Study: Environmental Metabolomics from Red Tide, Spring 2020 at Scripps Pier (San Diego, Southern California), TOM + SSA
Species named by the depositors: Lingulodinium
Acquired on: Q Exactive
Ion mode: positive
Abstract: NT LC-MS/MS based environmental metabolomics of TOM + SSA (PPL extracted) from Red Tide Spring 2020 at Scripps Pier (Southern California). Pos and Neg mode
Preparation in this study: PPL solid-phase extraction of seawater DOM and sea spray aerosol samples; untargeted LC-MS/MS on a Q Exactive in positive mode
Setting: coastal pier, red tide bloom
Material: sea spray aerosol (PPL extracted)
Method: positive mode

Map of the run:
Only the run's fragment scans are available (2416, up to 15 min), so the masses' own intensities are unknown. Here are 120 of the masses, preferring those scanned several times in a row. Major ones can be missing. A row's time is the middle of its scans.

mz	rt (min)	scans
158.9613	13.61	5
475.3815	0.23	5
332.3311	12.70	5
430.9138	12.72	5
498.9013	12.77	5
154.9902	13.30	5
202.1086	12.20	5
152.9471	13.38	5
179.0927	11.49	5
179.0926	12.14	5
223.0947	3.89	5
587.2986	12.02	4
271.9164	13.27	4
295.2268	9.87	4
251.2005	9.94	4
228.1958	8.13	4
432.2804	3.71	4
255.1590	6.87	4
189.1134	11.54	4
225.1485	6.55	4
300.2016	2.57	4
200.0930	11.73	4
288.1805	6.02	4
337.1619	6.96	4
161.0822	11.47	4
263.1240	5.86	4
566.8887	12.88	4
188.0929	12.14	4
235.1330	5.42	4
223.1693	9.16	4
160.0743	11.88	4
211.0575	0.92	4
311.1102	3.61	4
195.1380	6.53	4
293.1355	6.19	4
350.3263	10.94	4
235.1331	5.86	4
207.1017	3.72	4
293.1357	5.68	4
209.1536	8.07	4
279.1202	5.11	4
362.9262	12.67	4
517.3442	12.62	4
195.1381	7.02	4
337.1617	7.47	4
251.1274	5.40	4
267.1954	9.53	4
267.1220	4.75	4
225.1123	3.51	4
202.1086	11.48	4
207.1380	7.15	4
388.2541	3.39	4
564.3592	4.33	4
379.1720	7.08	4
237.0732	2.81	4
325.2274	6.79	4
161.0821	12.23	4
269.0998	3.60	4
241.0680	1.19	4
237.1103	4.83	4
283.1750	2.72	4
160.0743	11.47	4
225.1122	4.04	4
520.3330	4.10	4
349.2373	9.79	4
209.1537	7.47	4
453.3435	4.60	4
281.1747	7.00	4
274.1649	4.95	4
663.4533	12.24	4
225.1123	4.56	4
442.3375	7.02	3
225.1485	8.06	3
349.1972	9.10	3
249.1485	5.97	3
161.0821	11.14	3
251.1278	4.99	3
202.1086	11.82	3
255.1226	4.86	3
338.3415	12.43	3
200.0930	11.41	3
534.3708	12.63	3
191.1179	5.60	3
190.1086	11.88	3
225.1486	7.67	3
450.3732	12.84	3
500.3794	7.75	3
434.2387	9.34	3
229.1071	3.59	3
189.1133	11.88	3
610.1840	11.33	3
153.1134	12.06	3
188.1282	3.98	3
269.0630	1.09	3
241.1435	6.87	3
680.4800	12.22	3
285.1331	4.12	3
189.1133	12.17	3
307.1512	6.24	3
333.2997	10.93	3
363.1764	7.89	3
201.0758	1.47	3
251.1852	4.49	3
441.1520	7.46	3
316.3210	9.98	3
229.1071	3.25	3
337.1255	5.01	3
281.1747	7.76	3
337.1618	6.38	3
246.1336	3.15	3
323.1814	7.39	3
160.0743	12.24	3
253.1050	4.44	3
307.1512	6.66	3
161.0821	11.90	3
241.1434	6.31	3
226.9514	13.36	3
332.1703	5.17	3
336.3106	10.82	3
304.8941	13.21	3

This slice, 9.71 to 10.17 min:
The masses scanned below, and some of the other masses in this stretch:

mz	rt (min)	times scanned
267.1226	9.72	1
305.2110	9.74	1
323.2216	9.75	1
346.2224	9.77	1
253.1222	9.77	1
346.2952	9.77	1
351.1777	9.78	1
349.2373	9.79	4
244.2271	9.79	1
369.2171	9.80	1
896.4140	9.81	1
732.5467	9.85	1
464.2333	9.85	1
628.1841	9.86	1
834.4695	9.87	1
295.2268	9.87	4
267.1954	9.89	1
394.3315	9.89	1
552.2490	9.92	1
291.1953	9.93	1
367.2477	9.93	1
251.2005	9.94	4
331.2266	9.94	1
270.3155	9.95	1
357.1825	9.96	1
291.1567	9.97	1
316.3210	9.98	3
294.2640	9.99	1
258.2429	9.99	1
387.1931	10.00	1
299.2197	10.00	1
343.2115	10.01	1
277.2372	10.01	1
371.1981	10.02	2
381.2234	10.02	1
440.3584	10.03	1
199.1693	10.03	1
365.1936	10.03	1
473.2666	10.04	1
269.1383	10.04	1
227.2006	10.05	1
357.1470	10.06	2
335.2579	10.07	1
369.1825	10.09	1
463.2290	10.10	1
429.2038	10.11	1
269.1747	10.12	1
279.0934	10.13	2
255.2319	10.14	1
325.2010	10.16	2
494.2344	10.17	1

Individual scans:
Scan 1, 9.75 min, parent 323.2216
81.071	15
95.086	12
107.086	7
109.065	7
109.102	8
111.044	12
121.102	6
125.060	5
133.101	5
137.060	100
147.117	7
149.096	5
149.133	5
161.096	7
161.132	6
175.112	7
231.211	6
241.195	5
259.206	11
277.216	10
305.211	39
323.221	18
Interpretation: Ion C19H31O4+, likely [M+H]+ of C19H30O4; structure open.
Assigned peaks:
  323.221 = precursor
  305.211 = C19H29O3+ loss of H2O
  277.216 = C18H29O2+ loss of CH2O2
  259.206 = C18H27O+ loss of CH2O2 + H2O
  241.195 = C18H25+
  231.211 = C17H27+ loss of C2H4O4
  175.112 = C12H15O+ loss of C7H16O3
  161.132 = C12H17+ loss of C7H14O4
  161.096 = C11H13O+ loss of C8H18O3
  149.133 = C11H17+ loss of C8H14O4
  149.096 = C10H13O+ loss of C9H18O3
  147.117 = C11H15+ loss of C8H16O4
  137.060 = C8H9O2+ loss of C11H22O2
  133.101 = C10H13+ loss of C9H18O4
  125.060 = C7H9O2+ loss of C12H22O2
  111.044 = C6H7O2+
  109.102 = C8H13+
  109.065 = C7H9O+
  107.086 = C8H11+
  95.086 = C7H11+
  81.071 = C6H9+

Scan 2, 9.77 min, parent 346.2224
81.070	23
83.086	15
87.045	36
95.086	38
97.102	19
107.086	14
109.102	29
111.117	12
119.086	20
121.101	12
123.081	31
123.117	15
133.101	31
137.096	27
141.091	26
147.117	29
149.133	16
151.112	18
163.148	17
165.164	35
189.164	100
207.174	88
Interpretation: Composition C17H32NO6+; not identified further.
Assigned peaks:
  207.174 = C14H23O+ loss of C3H9NO5
  189.164 = C14H21+
  165.164 = C12H21+ loss of C5H11NO6
  163.148 = C12H19+ loss of C5H13NO6
  151.112 = C10H15O+ loss of C7H17NO5
  149.133 = C11H17+ loss of C6H15NO6
  147.117 = C11H15+
  141.091 = C8H13O2+
  137.096 = C9H13O+
  133.101 = C10H13+
  123.117 = C9H15+
  119.086 = C9H11+
  111.117 = C8H15+
  109.102 = C8H13+
  107.086 = C8H11+
  97.102 = C7H13+
  95.086 = C7H11+
  87.045 = C4H7O2+
  83.086 = C6H11+
  81.070 = C6H9+

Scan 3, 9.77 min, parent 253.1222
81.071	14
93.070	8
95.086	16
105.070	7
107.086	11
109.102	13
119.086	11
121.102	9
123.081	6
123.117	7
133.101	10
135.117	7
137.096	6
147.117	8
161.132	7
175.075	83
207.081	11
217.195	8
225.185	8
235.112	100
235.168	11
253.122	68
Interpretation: Formula only (level 4): C17H16O2, [M+H]+.
Assigned peaks:
  253.122 = precursor
  235.112 = C17H15O+ loss of H2O
  207.081 = C15H11O+ loss of C2H6O
  175.075 = C11H11O2+ loss of C6H6
  137.096 = C9H13O+ loss of C8H4O
  133.101 = C10H13+ loss of C7H4O2
  119.086 = C9H11+ loss of C8H6O2
  107.086 = C8H11+ loss of C9H6O2
  105.070 = C8H9+ loss of C9H8O2
  95.086 = C7H11+ loss of C10H6O2
  93.070 = C7H9+ loss of C10H8O2
  81.071 = C6H9+ loss of C11H8O2

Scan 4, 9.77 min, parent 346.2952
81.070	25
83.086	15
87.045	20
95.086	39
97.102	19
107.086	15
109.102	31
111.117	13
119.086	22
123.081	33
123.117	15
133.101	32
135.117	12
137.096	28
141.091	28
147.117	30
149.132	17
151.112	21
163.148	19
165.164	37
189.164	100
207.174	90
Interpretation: Composition C19H40NO4+; not identified further. A better scan would help confirm this.
Assigned peaks:
  189.164 = C14H21+
  165.164 = C12H21+
  163.148 = C12H19+
  151.112 = C10H15O+
  149.132 = C11H17+
  147.117 = C11H15+
  141.091 = C8H13O2+
  137.096 = C9H13O+
  135.117 = C10H15+
  133.101 = C10H13+
  123.117 = C9H15+
  119.086 = C9H11+
  111.117 = C8H15+
  109.102 = C8H13+
  107.086 = C8H11+
  97.102 = C7H13+
  95.086 = C7H11+
  87.045 = C4H7O2+
  83.086 = C6H11+
  81.070 = C6H9+

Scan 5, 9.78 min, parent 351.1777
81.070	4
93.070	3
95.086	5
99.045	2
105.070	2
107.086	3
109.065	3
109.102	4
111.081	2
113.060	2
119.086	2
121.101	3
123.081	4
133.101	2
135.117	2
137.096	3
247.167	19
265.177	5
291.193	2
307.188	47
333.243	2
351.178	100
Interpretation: Ion C17H28NaO6+, likely [M+Na]+ of C17H28O6; structure open.
Assigned peaks:
  351.178 = precursor
  307.188 = C16H28NaO4+ loss of CO2
  265.177 = C14H26NaO3+ loss of C3H2O3
  247.167 = C14H24NaO2+ loss of C3H4O4
  137.096 = C9H13O+
  135.117 = C10H15+
  133.101 = C10H13+
  119.086 = C9H11+
  113.060 = C6H9O2+
  111.081 = C7H11O+
  109.102 = C8H13+
  109.065 = C7H9O+
  107.086 = C8H11+
  105.070 = C8H9+
  99.045 = C5H7O2+
  95.086 = C7H11+
  93.070 = C7H9+
  81.070 = C6H9+

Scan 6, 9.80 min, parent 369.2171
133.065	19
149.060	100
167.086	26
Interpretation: C22H28N2O3, [M+H]+: Methoxyfenozide or an isomer (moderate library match). O(C)c1cccc(C(=O)NN(C(=O)c2cc(C)cc(C)c2)C(C)(C)C)c1C. Class: Benzene and substituted derivatives.
Assigned peaks:
  149.060 = C9H9O2+
  133.065 = C9H9O+

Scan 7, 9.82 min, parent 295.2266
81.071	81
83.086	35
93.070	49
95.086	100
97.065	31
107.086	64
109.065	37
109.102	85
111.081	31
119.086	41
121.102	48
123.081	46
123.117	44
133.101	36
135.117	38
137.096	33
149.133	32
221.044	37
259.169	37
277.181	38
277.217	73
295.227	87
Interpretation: Composition C18H31O3+; not identified further.
Assigned peaks:
  295.227 = precursor
  277.217 = C18H29O2+ loss of H2O
  149.133 = C11H17+ loss of C7H14O3
  137.096 = C9H13O+ loss of C9H18O2
  135.117 = C10H15+ loss of C8H16O3
  133.101 = C10H13+ loss of C8H18O3
  123.117 = C9H15+ loss of C9H16O3
  119.086 = C9H11+ loss of C9H20O3
  111.081 = C7H11O+ loss of C11H20O2
  109.102 = C8H13+ loss of C10H18O3
  109.065 = C7H9O+ loss of C11H22O2
  107.086 = C8H11+ loss of C10H20O3
  97.065 = C6H9O+ loss of C12H22O2
  95.086 = C7H11+
  93.070 = C7H9+
  83.086 = C6H11+
  81.071 = C6H9+

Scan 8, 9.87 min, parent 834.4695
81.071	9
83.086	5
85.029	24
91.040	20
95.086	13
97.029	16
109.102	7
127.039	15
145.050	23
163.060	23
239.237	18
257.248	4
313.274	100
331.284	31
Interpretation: Ion C37H72NO19+, likely [M+NH4]+ of C37H68O19; structure open. Class: Glycerolipids.
Assigned peaks:
  331.284 = C19H39O4+
  313.274 = C19H37O3+
  257.248 = C16H33O2+
  239.237 = C16H31O+
  163.060 = C6H11O5+
  145.050 = C6H9O4+
  127.039 = C6H7O3+
  109.102 = C8H13+
  97.029 = C5H5O2+
  95.086 = C7H11+
  91.040 = C3H7O3+
  85.029 = C4H5O2+
  83.086 = C6H11+
  81.071 = C6H9+

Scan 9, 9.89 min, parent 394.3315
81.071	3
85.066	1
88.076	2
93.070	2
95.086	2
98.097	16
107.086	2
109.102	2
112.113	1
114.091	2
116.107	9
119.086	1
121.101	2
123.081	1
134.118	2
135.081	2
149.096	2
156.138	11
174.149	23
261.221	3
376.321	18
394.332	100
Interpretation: Ion C24H44NO3+, likely [M+H]+ of C24H43NO3; structure open.
Assigned peaks:
  394.332 = precursor
  376.321 = C24H42NO2+ loss of H2O
  261.221 = C18H29O+ loss of C6H15NO2
  174.149 = C9H20NO2+
  156.138 = C9H18NO+
  149.096 = C10H13O+
  134.118 = C6H16NO2+
  119.086 = C9H11+
  116.107 = C6H14NO+
  114.091 = C6H12NO+
  112.113 = C7H14N+
  109.102 = C8H13+
  107.086 = C8H11+
  98.097 = C6H12N+
  95.086 = C7H11+
  93.070 = C7H9+
  88.076 = C4H10NO+
  85.066 = C5H9O+
  81.071 = C6H9+

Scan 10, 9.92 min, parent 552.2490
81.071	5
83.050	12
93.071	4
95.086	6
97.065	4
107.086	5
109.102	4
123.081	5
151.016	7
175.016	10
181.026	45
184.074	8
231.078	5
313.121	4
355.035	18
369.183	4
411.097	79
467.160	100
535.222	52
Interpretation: Fragments with one fitting formula: 95.086 C7H11+, 83.050 C5H7O+.

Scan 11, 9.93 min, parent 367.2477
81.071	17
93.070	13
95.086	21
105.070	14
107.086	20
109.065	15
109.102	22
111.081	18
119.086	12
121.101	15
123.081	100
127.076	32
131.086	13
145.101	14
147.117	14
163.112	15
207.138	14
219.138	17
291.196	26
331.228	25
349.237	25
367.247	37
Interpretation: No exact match. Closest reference: FA 18:2;O3 ([M+H-H2O]+ 311.2217), shifted by +56.0262 (+C3H4O). Ion formula C21H35O5+. The formula is firmer than the structure.
Assigned peaks:
  367.247 = precursor
  349.237 = C21H33O4+ loss of H2O
  331.228 = C21H31O3+ loss of 2 H2O
  291.196 = C18H27O3+ loss of C3H8O2
  219.138 = C14H19O2+ loss of C7H16O3
  207.138 = C13H19O2+ loss of C8H16O3
  163.112 = C11H15O+
  147.117 = C11H15+
  145.101 = C11H13+
  131.086 = C10H11+
  119.086 = C9H11+
  111.081 = C7H11O+
  109.102 = C8H13+
  109.065 = C7H9O+
  107.086 = C8H11+
  105.070 = C8H9+
  95.086 = C7H11+
  93.070 = C7H9+
  81.071 = C6H9+

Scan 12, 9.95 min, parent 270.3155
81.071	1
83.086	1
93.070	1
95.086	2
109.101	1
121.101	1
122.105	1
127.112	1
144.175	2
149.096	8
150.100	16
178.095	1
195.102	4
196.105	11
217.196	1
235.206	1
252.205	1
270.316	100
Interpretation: Ion formula probably C18H40N+.

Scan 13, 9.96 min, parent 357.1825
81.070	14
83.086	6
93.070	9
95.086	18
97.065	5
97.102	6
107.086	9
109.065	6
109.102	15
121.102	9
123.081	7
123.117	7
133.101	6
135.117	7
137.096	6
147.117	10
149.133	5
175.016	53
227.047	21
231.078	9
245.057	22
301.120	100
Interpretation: Precursor loses C4H8 to 301.120. Formula candidates: C18H30O5P+ 0.63; C19H30ClO4+ 0.11; C23H26NaO2+ 0.09. Top candidate: [M+H]+ of C18H29O5P. Under C18H30O5P+: fragment formulas: 301.120 C14H22O5P+, 245.057 C10H14O5P+, 231.078 C10H16O4P+, 227.047 C10H12O4P+, 175.016 C6H8O4P+, 149.133 C11H17+, 147.117 C11H15+, 137.096 C9H13O+, 135.117 C10H15+, 133.101 C10H13+, 123.117 C9H15+, 109.102 C8H13+, 109.065 C7H9O+, 107.086 C8H11+, 97.102 C7H13+, 97.065 C6H9O+, 95.086 C7H11+, 93.070 C7H9+, 83.086 C6H11+, 81.070 C6H9+.

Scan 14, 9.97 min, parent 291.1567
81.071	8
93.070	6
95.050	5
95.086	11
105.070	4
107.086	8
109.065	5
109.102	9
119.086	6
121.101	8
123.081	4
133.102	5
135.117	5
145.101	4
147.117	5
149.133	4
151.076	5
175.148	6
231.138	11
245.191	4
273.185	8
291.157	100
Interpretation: Ion C15H24NaO4+, likely [M+Na]+ of C15H24O4; structure open. A better scan would help confirm this.
Assigned peaks:
  291.157 = precursor
  231.138 = C15H19O2+
  175.148 = C13H19+ loss of C2H5NaO4
  151.076 = C9H11O2+ loss of C6H13NaO2
  149.133 = C11H17+ loss of C4H7NaO4
  147.117 = C11H15+ loss of C4H9NaO4
  145.101 = C11H13+
  135.117 = C10H15+ loss of C5H9NaO4
  133.102 = C10H13+ loss of C5H11NaO4
  119.086 = C9H11+ loss of C6H13NaO4
  109.102 = C8H13+ loss of C7H11NaO4
  109.065 = C7H9O+ loss of C8H15NaO3
  107.086 = C8H11+ loss of C7H13NaO4
  105.070 = C8H9+ loss of C7H15NaO4
  95.086 = C7H11+ loss of C8H13NaO4
  95.050 = C6H7O+ loss of C9H17NaO3
  93.070 = C7H9+ loss of C8H15NaO4
  81.071 = C6H9+

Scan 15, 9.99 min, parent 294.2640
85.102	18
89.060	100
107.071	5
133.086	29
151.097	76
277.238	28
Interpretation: Ion C15H36NO4+, likely [M+NH4]+ of C15H32O4; structure open. Class: Organooxygen compounds.
Assigned peaks:
  277.238 = C15H33O4+ loss of NH3
  151.097 = C6H15O4+ loss of C9H21N
  107.071 = C4H11O3+ loss of C11H25NO
  85.102 = C6H13+
Candidates for C15H32O4 [M+NH4]+, with the chance of each:
  0.45 2-[2-(2-nonoxyethoxy)ethoxy]ethanol, CCCCCCCCCOCCOCCOCCO
  0.04 2-[2-[2-(7-methyloctoxy)ethoxy]ethoxy]ethanol, CC(C)CCCCCCOCCOCCOCCO
  0.51 none of these

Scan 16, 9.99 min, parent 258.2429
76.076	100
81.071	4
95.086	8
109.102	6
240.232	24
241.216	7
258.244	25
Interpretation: C15H31NO2, seen as [M+H]+. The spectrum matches Lauric isopropanolamide, CCCCCCCCCCCC(=O)NCC(C)O (MSI level 2). Chain isomers are possible.
Assigned peaks:
  258.244 = precursor
  241.216 = C15H29O2+ loss of NH3
  240.232 = C15H30NO+ loss of H2O
  109.102 = C8H13+
  95.086 = C7H11+
  81.071 = C6H9+
  76.076 = C3H10NO+ loss of C12H22O

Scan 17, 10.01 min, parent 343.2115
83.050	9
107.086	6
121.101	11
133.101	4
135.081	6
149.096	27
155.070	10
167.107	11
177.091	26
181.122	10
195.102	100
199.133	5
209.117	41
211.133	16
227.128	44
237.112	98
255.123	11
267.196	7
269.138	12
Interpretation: Ion C18H31O6+, likely [M+H]+ of C18H30O6; structure open.
Assigned peaks:
  269.138 = C14H21O5+ loss of C4H10O
  267.196 = C16H27O3+ loss of C2H4O3
  255.123 = C13H19O5+ loss of C5H12O
  227.128 = C12H19O4+ loss of C6H12O2
  211.133 = C12H19O3+ loss of C6H12O3
  209.117 = C12H17O3+ loss of C6H14O3
  199.133 = C11H19O3+ loss of C7H12O3
  195.102 = C11H15O3+ loss of C7H16O3
  181.122 = C11H17O2+ loss of C7H14O4
  177.091 = C11H13O2+
  167.107 = C10H15O2+ loss of C8H16O4
  155.070 = C8H11O3+ loss of C10H20O3
  149.096 = C10H13O+ loss of C8H18O5
  133.101 = C10H13+
  107.086 = C8H11+
  83.050 = C5H7O+

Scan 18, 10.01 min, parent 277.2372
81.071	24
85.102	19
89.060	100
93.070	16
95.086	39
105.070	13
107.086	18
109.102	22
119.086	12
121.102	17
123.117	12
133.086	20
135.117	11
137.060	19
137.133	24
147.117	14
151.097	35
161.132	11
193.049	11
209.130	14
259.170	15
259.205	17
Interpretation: Elutes with scan 15, and the two masses fit one molecule, C15H32O4, as [M+NH4]+ there and [M+H]+ here. [M+H]+ of C15H32O4; best candidate, uncertain: 2-[2-(2-nonoxyethoxy)ethoxy]ethanol, CCCCCCCCCOCCOCCOCCO.
Assigned peaks:
  161.132 = C12H17+
  151.097 = C6H15O4+ loss of C9H18
  147.117 = C11H15+
  137.133 = C10H17+
  135.117 = C10H15+
  123.117 = C9H15+
  119.086 = C9H11+
  109.102 = C8H13+
  107.086 = C8H11+
  105.070 = C8H9+
  95.086 = C7H11+
  93.070 = C7H9+
  85.102 = C6H13+ loss of C9H20O4
  81.071 = C6H9+
Candidates for C15H32O4 [M+H]+, with the chance of each:
  0.62 2-[2-(2-nonoxyethoxy)ethoxy]ethanol, CCCCCCCCCOCCOCCOCCO
  0.38 none of these

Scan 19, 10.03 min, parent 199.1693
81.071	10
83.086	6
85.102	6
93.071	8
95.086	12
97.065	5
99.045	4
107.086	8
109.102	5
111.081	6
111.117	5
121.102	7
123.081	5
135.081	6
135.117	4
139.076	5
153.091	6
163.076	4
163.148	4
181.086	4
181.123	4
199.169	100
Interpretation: Composition C12H23O2+; not identified further.
Assigned peaks:
  199.169 = precursor
  163.148 = C12H19+ loss of 2 H2O
  135.117 = C10H15+
  111.117 = C8H15+ loss of C4H8O2
  111.081 = C7H11O+ loss of C5H12O
  109.102 = C8H13+ loss of C4H10O2
  107.086 = C8H11+
  99.045 = C5H7O2+ loss of C7H16
  97.065 = C6H9O+ loss of C6H14O
  95.086 = C7H11+ loss of C5H12O2
  93.071 = C7H9+
  85.102 = C6H13+ loss of C6H10O2
  83.086 = C6H11+ loss of C6H12O2
  81.071 = C6H9+ loss of C6H14O2

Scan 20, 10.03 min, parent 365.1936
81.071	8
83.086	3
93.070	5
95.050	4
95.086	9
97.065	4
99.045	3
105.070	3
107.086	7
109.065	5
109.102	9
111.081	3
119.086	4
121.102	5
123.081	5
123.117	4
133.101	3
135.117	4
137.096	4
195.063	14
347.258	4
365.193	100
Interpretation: Comes out with scan 17, and the two masses fit one molecule, C18H30O6, as [M+H]+ there and [M+Na]+ here. The ion is then C18H30NaO6+.
Assigned peaks:
  365.193 = precursor
  195.063 = C8H12NaO4+ loss of C10H18O2
  137.096 = C9H13O+
  135.117 = C10H15+
  133.101 = C10H13+
  123.117 = C9H15+
  119.086 = C9H11+
  111.081 = C7H11O+
  109.102 = C8H13+
  109.065 = C7H9O+
  107.086 = C8H11+
  105.070 = C8H9+
  99.045 = C5H7O2+
  97.065 = C6H9O+
  95.086 = C7H11+
  95.050 = C6H7O+
  93.070 = C7H9+
  83.086 = C6H11+
  81.071 = C6H9+

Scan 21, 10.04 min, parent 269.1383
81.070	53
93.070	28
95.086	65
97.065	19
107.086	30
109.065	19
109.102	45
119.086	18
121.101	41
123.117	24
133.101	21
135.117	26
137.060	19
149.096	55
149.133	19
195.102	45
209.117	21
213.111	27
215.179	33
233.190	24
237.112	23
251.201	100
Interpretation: Ion formula probably C14H21O5+.
Assigned peaks:
  237.112 = C13H17O4+ loss of CH4O
  209.117 = C12H17O3+ loss of C2H4O2
  195.102 = C11H15O3+ loss of C3H6O2
  149.133 = C11H17+ loss of C3H4O5
  149.096 = C10H13O+ loss of C4H8O4
  137.060 = C8H9O2+ loss of C6H12O3
  135.117 = C10H15+ loss of C4H6O5
  133.101 = C10H13+ loss of C4H8O5
  123.117 = C9H15+ loss of C5H6O5
  119.086 = C9H11+ loss of C5H10O5
  109.102 = C8H13+ loss of C6H8O5
  109.065 = C7H9O+ loss of C7H12O4
  107.086 = C8H11+ loss of C6H10O5
  97.065 = C6H9O+ loss of C8H12O4
  95.086 = C7H11+ loss of C7H10O5
  93.070 = C7H9+ loss of C7H12O5
  81.070 = C6H9+ loss of C8H12O5

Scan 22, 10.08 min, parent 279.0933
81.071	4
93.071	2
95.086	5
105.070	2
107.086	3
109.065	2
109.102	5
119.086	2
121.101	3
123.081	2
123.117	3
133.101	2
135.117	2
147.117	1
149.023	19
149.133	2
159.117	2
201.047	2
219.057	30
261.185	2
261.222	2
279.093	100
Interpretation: Ion formula probably C18H16OP+.

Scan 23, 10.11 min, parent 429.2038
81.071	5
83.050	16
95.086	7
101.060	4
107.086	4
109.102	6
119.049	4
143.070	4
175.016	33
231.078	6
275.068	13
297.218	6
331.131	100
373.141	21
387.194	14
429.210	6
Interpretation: Precursor loses C2H2O to 387.194, C4H8 to 373.141. Formula candidates: C21H34O7P+ 0.72. Top candidate: [M+H]+ of C21H33O7P. Under C21H34O7P+: fragments: 387.194 C19H32O6P+, 373.141 C17H26O7P+, 331.131 C15H24O6P+, 275.068 C11H16O6P+, 231.078 C10H16O4P+, 175.016 C6H8O4P+, 143.070 C7H11O3+, 119.049 C8H7O+, 109.102 C8H13+, 107.086 C8H11+, 101.060 C5H9O2+, 95.086 C7H11+, 83.050 C5H7O+, 81.071 C6H9+.

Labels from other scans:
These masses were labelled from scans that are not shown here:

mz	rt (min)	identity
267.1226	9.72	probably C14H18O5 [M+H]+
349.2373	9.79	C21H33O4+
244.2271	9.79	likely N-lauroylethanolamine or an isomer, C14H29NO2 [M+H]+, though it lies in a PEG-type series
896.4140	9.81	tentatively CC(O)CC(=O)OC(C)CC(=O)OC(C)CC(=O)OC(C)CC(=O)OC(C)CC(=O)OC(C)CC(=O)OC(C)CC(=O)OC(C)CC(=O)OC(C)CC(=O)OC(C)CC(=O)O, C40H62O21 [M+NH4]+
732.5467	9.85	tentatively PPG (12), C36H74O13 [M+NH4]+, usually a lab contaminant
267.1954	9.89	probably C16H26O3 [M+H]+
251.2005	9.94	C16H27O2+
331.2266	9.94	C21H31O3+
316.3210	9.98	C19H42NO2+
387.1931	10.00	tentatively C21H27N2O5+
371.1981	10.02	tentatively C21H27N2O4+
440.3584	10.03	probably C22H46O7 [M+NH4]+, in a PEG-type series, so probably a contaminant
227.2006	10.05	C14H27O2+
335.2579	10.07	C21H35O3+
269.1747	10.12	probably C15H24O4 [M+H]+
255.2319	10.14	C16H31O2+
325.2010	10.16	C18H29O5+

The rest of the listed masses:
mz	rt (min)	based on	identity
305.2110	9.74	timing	probably [M+H-H2O]+ of the molecule that gives 323.2216 (C19H30O4)
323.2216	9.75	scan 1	probably C19H30O4 [M+H]+
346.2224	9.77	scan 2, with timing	probably [M+NH4]+ of the molecule that gives 351.1777 (C17H28O6)
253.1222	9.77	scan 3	probably C17H16O2 [M+H]+
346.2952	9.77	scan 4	probably C19H40NO4+
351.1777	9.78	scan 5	probably C17H28O6 [M+Na]+
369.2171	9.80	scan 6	tentatively Methoxyfenozide or an isomer, C22H28N2O3 [M+H]+
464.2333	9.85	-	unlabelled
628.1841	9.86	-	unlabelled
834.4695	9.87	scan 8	probably C37H68O19 [M+NH4]+
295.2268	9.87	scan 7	C18H31O3+
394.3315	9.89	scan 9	probably C24H43NO3 [M+H]+
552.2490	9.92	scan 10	unlabelled
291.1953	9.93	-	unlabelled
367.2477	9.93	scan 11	C21H35O5+
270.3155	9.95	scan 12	tentatively C18H40N+
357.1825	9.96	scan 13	unlabelled
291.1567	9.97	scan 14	probably C15H24O4 [M+Na]+
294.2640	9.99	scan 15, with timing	probably [M+NH4]+ of the molecule that gives 277.2372 (tentatively 2-[2-(2-nonoxyethoxy)ethoxy]ethanol), usually a lab contaminant
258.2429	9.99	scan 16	putatively Lauric isopropanolamide or an isomer, C15H31NO2 [M+H]+
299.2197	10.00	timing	probably [M+Na]+ of the molecule that gives 277.2372 (tentatively 2-[2-(2-nonoxyethoxy)ethoxy]ethanol), usually a lab contaminant
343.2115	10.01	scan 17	probably C18H30O6 [M+H]+
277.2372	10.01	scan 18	tentatively 2-[2-(2-nonoxyethoxy)ethoxy]ethanol, C15H32O4 [M+H]+, usually a lab contaminant
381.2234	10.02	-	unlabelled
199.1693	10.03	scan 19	C12H23O2+
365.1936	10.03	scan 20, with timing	probably [M+Na]+ of the molecule that gives 343.2115 (C18H30O6)
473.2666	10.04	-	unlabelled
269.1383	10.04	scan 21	tentatively C14H21O5+
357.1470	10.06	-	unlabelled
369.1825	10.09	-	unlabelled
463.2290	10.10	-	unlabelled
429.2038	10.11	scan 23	unlabelled
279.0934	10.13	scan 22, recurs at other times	tentatively C18H16OP+ (perhaps background, or a peak's tail)
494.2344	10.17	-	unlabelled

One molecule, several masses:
- At 9.75 min, 2 masses probably come from one molecule, C19H30O4: 323.2216 [M+H]+ and 305.2110 [M+H-H2O]+.
- At 9.78 min, 2 masses probably come from one molecule, C17H28O6: 351.1777 [M+Na]+ and 346.2224 [M+NH4]+.
- At 10.01 min, 2 masses probably come from one molecule, C18H30O6: 343.2115 [M+H]+ and 365.1936 [M+Na]+.
- At 10.01 min, 3 masses probably come from one molecule, tentatively 2-[2-(2-nonoxyethoxy)ethoxy]ethanol (C15H32O4), usually a lab contaminant: 277.2372 [M+H]+, 299.2197 [M+Na]+ and 294.2640 [M+NH4]+.